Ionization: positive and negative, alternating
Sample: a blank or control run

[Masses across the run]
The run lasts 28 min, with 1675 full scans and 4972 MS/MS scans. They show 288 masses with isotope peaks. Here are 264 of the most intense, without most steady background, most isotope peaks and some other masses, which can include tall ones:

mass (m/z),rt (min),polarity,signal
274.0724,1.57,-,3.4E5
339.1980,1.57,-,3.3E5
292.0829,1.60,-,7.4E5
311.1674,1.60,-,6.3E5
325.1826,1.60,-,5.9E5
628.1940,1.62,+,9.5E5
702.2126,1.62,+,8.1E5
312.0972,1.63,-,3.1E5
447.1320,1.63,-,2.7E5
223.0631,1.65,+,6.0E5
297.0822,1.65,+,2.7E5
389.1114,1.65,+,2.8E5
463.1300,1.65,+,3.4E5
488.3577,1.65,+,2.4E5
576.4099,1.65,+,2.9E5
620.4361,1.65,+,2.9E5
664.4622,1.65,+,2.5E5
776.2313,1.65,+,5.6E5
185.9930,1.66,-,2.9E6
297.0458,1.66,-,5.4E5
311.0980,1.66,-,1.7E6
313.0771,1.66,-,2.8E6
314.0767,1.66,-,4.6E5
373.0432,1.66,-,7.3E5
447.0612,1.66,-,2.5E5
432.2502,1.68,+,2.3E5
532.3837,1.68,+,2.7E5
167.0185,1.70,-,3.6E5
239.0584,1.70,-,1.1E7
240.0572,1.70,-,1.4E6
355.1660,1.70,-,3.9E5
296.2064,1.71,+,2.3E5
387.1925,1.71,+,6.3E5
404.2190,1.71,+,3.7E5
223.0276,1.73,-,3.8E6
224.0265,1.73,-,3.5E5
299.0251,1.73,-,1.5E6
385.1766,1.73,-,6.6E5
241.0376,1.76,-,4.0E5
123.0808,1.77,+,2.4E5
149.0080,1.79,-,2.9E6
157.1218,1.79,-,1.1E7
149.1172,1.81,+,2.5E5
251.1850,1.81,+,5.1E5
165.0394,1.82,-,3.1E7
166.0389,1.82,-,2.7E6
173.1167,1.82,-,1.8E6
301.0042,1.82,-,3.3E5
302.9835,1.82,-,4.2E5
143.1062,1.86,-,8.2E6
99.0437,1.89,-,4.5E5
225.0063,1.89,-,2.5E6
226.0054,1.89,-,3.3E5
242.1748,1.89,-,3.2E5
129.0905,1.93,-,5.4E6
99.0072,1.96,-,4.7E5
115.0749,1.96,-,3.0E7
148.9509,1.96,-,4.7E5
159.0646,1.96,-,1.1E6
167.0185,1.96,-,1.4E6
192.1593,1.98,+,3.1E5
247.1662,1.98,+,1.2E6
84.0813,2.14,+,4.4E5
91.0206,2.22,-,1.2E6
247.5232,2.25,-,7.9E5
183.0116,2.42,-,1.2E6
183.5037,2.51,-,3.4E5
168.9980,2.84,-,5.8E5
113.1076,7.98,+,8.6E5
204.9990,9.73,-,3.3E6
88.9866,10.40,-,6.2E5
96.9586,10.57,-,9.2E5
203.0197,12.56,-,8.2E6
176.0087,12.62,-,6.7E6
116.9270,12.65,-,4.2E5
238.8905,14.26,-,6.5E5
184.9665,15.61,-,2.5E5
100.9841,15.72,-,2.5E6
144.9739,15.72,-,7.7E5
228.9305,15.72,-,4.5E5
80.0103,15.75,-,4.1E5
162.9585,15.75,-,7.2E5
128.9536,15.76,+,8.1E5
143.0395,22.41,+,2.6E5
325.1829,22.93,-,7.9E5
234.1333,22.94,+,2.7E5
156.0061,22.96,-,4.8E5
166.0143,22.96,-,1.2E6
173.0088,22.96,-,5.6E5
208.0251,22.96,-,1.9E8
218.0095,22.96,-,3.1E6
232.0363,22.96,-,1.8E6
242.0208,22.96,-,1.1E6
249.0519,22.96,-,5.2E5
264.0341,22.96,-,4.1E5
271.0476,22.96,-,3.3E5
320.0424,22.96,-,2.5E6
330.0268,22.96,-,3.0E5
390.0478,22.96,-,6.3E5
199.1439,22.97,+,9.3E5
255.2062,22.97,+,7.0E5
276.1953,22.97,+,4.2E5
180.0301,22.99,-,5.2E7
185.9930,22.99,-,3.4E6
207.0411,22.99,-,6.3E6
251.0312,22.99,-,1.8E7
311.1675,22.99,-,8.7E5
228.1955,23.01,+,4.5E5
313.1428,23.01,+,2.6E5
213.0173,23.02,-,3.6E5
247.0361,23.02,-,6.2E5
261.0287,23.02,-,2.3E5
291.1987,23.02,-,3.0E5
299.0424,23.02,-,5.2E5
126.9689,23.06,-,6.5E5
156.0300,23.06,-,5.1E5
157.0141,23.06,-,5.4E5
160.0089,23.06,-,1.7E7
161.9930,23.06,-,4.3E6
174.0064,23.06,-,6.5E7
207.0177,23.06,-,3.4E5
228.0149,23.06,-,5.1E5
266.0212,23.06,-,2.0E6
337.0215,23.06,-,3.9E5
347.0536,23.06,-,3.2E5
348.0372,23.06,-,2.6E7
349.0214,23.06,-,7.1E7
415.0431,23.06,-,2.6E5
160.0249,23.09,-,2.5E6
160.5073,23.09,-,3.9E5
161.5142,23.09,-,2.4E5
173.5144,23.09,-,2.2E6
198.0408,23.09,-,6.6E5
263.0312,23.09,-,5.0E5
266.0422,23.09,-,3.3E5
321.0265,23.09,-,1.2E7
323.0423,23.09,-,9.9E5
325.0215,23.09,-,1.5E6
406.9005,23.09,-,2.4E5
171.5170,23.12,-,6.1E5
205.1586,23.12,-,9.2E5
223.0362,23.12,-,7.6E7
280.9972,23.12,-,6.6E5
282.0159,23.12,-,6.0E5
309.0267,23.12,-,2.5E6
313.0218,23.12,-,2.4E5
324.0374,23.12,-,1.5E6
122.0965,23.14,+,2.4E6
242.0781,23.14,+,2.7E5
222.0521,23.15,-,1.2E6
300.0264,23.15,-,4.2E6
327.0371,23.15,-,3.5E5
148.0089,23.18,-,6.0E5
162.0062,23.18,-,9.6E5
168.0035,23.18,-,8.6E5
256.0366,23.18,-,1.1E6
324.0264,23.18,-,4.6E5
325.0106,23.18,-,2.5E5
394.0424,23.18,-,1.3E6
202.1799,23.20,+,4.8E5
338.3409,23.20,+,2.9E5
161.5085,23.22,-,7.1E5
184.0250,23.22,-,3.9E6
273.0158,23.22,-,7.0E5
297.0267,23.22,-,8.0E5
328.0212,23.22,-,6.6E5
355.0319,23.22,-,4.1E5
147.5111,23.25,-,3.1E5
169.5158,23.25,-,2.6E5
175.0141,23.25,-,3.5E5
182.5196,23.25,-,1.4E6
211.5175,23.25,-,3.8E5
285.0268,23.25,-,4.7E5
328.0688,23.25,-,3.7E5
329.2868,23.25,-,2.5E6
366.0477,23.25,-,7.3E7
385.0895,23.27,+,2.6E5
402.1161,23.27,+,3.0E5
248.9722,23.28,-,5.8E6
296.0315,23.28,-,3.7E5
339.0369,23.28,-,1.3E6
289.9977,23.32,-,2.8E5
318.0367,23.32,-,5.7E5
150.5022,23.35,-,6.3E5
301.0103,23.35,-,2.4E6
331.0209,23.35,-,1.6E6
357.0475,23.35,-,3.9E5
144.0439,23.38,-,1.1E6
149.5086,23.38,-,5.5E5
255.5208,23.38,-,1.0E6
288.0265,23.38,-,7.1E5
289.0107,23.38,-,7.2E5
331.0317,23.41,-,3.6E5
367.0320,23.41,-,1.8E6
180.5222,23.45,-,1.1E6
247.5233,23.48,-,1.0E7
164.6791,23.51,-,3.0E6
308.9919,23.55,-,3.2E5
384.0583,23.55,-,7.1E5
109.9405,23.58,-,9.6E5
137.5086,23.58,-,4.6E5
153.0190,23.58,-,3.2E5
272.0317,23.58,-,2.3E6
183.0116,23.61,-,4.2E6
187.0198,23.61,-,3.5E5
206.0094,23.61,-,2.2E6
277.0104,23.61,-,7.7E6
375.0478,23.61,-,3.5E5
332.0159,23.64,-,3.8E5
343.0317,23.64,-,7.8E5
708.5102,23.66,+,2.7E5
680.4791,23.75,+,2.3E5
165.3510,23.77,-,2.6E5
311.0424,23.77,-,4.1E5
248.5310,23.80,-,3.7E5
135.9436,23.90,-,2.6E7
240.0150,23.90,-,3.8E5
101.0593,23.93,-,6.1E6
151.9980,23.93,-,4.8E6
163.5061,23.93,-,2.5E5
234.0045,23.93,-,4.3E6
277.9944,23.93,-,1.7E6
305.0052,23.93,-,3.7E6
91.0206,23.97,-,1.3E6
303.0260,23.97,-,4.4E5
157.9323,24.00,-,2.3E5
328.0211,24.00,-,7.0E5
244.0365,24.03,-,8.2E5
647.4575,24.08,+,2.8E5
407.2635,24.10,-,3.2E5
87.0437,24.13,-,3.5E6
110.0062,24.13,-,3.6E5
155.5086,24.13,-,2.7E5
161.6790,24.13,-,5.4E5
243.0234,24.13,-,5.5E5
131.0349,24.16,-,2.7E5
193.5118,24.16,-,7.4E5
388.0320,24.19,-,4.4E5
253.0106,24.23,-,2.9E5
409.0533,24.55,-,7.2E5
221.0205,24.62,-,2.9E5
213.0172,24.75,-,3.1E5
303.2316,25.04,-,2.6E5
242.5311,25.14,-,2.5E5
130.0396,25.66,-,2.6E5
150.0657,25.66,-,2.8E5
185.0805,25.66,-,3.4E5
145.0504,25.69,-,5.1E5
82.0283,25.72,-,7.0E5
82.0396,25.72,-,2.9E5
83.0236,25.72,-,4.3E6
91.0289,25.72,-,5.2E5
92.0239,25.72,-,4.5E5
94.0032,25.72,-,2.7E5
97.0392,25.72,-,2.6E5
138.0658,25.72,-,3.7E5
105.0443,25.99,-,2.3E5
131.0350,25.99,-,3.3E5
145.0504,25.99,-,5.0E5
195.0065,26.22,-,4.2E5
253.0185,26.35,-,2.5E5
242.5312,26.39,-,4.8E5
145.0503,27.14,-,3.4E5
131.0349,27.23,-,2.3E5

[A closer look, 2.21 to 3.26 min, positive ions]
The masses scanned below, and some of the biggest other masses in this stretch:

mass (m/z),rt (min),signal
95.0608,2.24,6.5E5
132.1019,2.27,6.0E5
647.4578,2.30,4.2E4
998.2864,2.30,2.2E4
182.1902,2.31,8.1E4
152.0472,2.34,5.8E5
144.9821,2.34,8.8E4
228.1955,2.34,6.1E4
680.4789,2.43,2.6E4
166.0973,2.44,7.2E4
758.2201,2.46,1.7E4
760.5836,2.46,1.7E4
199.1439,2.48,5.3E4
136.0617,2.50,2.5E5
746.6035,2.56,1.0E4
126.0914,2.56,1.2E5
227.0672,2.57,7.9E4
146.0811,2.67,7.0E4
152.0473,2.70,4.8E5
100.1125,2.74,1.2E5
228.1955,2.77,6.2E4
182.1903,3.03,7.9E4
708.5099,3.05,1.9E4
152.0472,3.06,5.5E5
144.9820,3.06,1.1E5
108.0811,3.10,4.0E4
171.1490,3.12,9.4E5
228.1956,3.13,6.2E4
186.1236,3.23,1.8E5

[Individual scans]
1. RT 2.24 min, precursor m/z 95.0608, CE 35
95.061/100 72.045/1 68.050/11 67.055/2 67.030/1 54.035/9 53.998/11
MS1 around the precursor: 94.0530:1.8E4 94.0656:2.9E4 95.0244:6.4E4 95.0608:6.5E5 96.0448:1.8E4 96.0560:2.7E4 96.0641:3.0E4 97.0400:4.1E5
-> Losses from the precursor: HCN to 68.050. Assigned ions: 68.050 C4H6N+, 67.030 C3H3N2+, 54.035 C3H4N+. Ion formula C5H7N2+; adduct and structure open.

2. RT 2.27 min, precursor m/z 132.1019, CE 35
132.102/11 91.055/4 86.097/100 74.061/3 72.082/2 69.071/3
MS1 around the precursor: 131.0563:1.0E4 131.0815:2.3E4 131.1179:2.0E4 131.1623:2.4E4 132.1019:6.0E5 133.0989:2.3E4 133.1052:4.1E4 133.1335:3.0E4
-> Losses from the precursor: CH2O2 to 86.097. Tentatively Leucine, CC(C)CC(N)C(=O)O or a related isomer (C6H13NO2, [M+H]+). Likely class: Carboxylic acids and derivatives.
Candidates for C6H13NO2 [M+H]+, with the chance of each:
Leucine, CC(C)CC(N)C(=O)O, p=27%
Isoleucine, CCC(C)C(N)C(=O)O, p=9%
something else, p=64%

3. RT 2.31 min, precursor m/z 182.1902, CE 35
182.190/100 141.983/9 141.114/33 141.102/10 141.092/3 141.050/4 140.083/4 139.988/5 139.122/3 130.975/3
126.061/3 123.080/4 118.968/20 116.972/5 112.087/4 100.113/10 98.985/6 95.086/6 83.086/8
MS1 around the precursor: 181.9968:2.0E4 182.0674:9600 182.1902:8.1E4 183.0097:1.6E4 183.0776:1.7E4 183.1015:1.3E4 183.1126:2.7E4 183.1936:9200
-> Peaks explained: 100.113 C6H14N+, 83.086 C6H11+. Ion formula probably C12H24N+.

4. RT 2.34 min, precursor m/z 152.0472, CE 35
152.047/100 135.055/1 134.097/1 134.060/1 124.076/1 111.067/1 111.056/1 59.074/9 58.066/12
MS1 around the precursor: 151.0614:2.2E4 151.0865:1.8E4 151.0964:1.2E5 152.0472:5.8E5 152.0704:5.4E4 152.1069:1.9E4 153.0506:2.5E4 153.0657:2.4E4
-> Ion formula probably C6H11KNO+. Another ion of the same compound would help confirm this.

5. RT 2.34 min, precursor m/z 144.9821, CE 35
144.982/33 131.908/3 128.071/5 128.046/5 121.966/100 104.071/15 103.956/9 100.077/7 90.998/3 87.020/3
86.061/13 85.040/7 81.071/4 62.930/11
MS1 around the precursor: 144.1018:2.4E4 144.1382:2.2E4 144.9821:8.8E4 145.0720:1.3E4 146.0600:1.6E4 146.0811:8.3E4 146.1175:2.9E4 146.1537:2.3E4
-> Reads as inorganic or metal-containing ion. This scan alone may not settle the call.

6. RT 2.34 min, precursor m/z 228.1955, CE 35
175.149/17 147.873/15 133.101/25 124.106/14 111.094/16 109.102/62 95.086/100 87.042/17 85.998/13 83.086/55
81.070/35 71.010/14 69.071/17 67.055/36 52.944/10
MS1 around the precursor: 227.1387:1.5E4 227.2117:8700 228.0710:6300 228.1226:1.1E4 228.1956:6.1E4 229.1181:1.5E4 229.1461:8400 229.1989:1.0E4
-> Ion formula probably C13H26NO2+. This spectrum alone may not be enough to confirm it.

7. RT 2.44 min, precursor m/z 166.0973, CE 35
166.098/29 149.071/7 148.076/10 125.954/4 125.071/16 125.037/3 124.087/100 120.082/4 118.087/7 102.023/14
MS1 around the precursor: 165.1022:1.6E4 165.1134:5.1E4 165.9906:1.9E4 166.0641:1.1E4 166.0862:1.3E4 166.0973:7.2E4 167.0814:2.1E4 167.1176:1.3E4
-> Assigned product ions: 125.071 C6H9N2O+, 124.087 C6H10N3+. Likely formula C8H11N3O ([M+H]+, ion C8H12N3O+). Likely class: Organonitrogen compounds.

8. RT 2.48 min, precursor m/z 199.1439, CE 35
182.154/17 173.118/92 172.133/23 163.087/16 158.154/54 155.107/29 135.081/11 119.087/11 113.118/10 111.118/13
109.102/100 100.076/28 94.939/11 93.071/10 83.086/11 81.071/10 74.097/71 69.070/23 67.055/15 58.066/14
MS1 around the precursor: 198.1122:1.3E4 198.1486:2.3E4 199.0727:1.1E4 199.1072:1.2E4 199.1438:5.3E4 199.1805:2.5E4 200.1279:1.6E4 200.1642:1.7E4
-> Peaks explained: 155.107 C9H15O2+, 109.102 C8H13+, 100.076 C5H10NO+, 74.097 C4H12N+, 69.070 C5H9+, 67.055 C5H7+. Ion formula C10H19N2O2+; adduct and structure open.

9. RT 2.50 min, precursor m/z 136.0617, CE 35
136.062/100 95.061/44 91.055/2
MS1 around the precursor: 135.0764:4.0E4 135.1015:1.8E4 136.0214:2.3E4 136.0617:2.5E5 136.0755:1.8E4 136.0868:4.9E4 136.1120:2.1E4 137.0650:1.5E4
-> Ion formula probably C5H6N5+. This scan alone may not settle the call.

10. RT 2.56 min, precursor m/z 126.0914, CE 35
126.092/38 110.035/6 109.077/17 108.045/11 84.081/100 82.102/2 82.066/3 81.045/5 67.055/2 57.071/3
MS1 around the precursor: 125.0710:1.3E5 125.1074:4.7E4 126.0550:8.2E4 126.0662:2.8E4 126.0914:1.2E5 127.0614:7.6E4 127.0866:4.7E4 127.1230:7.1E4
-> Losses from the precursor: C2H2O to 84.081. Ion formula probably C7H12NO+. The spectrum may be mixed.

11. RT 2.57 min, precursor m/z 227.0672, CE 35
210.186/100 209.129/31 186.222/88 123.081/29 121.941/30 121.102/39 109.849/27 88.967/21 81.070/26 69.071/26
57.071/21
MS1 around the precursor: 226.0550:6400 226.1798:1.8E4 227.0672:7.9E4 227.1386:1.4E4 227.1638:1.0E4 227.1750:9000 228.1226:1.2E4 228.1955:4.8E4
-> Low-mass fragments fit 81.070 C6H9+, 69.071 C5H9+, 57.071 C4H9+.

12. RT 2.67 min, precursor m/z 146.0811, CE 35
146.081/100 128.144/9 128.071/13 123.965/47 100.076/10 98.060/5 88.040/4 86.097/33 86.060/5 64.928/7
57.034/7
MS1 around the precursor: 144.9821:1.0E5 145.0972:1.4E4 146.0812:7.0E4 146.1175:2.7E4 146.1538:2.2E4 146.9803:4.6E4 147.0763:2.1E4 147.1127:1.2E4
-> Losses from the precursor: H2O to 128.071, CH2O2 to 100.076, C2H4O2 to 86.060. Assigned product ions: 128.071 C6H10NO2+, 100.076 C5H10NO+. Likely formula C6H11NO3 ([M+H]+, ion C6H12NO3+).

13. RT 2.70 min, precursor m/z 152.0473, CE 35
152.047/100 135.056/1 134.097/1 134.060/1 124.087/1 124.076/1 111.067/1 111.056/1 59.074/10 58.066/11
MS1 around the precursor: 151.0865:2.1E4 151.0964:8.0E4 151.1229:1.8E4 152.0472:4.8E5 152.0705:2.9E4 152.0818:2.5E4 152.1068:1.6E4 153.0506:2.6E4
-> Ion formula C6H11KNO+; adduct and structure open. Another ion of the same compound would help confirm this.

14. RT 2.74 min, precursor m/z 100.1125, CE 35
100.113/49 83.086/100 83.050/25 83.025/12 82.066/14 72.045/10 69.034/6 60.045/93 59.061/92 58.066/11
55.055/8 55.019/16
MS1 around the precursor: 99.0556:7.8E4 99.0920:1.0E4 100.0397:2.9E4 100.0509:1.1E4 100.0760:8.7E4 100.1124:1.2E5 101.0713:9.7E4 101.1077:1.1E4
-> Losses from the precursor: NH3 to 83.086. Fragments: 83.086 C6H11+, 58.066 C3H8N+, 55.055 C4H7+. Likely formula C6H13N ([M+H]+, ion C6H14N+). The spectrum may be mixed.

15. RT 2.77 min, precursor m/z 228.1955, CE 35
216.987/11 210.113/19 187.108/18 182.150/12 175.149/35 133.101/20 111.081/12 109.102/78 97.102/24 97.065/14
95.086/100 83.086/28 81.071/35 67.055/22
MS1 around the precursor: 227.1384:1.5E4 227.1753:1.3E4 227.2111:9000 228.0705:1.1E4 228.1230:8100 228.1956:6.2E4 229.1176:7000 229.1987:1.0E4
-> Fragment formulas: 109.102 C8H13+, 95.086 C7H11+, 81.071 C6H9+. Ion formula C13H26NO2+; adduct and structure open.

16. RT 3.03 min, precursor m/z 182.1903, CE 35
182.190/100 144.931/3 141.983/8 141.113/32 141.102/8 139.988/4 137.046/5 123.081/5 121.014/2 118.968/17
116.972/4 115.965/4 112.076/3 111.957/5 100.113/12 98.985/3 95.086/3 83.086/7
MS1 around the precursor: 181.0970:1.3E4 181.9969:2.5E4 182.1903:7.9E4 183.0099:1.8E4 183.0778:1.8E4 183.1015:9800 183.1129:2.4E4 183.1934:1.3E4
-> Peaks explained: 100.113 C6H14N+, 95.086 C7H11+, 83.086 C6H11+. Ion formula probably C12H24N+.

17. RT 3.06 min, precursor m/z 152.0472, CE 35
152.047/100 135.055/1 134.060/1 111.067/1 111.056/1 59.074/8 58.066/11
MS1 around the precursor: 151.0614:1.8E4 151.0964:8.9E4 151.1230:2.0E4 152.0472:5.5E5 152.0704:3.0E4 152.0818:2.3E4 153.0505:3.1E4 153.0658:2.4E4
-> Ion formula probably C6H11KNO+. Another ion of the same compound would help confirm this.

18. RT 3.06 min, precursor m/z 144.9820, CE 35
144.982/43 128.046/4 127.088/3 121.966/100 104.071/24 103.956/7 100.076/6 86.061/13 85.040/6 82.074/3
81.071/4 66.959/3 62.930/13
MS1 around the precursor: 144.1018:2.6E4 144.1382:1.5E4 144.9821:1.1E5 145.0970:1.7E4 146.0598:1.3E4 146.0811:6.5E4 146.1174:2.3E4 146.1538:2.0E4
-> Reads as inorganic or metal-containing ion. This scan alone may not settle the call.

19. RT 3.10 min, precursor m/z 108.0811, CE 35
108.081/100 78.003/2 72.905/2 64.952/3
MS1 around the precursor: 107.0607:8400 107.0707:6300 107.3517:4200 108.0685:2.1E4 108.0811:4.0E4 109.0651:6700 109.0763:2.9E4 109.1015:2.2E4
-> Ion formula probably C7H10N+.

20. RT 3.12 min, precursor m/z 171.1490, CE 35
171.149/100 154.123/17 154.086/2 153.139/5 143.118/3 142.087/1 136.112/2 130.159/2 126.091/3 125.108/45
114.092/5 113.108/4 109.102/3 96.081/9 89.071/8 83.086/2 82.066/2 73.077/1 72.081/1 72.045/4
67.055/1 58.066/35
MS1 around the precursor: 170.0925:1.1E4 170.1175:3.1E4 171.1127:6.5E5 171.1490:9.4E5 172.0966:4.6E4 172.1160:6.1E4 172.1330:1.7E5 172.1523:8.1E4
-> Fragment formulas: 154.123 C9H16NO+, 153.139 C9H17N2+, 125.108 C7H13N2+, 96.081 C6H10N+, 89.071 C3H9N2O+, 58.066 C3H8N+. Likely formula C9H18N2O ([M+H]+, ion C9H19N2O+).

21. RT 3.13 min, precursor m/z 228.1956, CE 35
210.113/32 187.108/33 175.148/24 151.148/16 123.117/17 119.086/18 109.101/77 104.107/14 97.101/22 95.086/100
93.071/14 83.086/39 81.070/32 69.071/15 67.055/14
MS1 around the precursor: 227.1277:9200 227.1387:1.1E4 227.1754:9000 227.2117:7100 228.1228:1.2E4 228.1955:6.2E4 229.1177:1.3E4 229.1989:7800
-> Ion formula C13H26NO2+; adduct and structure open.

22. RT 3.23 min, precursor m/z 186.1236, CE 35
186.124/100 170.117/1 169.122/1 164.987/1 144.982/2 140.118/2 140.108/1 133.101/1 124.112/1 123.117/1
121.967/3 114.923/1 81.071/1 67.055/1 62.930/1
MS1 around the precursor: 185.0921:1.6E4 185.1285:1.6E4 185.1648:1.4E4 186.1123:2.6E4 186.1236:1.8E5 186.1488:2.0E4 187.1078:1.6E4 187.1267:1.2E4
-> Losses from the precursor: CH2O2 to 140.118. Low-mass fragments fit 81.071 C6H9+, 67.055 C5H7+.

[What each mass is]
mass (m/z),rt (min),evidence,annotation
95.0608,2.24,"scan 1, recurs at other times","C5H7N2+ (perhaps background, or a peak's tail)"
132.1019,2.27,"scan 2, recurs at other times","tentatively Leucine or an isomer, C6H13NO2 [M+H]+ (perhaps background, or a peak's tail)"
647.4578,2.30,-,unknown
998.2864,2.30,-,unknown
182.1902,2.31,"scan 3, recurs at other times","tentatively C12H24N+ (perhaps background, or a peak's tail)"
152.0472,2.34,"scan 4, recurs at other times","tentatively C6H11KNO+ (perhaps background, or a peak's tail)"
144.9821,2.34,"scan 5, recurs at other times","probably an inorganic or metal-containing ion (perhaps background, or a peak's tail)"
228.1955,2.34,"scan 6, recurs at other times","tentatively C13H26NO2+ (perhaps background, or a peak's tail)"
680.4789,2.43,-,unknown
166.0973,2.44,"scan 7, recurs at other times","probably C8H11N3O [M+H]+ (perhaps background, or a peak's tail)"
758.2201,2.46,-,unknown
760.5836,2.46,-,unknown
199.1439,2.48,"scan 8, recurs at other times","C10H19N2O2+ (perhaps background, or a peak's tail)"
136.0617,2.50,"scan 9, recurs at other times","tentatively C5H6N5+ (perhaps background, or a peak's tail)"
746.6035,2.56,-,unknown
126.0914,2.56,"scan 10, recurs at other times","tentatively C7H12NO+ (the spectrum may be mixed) (perhaps background, or a peak's tail)"
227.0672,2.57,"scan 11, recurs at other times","unknown (perhaps background, or a peak's tail)"
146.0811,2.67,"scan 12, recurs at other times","probably C6H11NO3 [M+H]+ (perhaps background, or a peak's tail)"
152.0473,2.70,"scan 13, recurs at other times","probably C6H11KNO+ (perhaps background, or a peak's tail)"
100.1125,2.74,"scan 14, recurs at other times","probably C6H13N [M+H]+ (the spectrum may be mixed) (perhaps background, or a peak's tail)"
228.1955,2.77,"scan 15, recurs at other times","C13H26NO2+ (perhaps background, or a peak's tail)"
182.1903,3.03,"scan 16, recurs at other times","tentatively C12H24N+ (perhaps background, or a peak's tail)"
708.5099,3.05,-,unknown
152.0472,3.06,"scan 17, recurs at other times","tentatively C6H11KNO+ (perhaps background, or a peak's tail)"
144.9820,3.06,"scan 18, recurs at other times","probably an inorganic or metal-containing ion (perhaps background, or a peak's tail)"
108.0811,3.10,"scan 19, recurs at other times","tentatively C7H10N+ (perhaps background, or a peak's tail)"
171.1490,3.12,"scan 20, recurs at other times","probably C9H18N2O [M+H]+ (perhaps background, or a peak's tail)"
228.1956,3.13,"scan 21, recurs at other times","C13H26NO2+ (perhaps background, or a peak's tail)"
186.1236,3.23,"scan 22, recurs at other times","unknown (perhaps background, or a peak's tail)"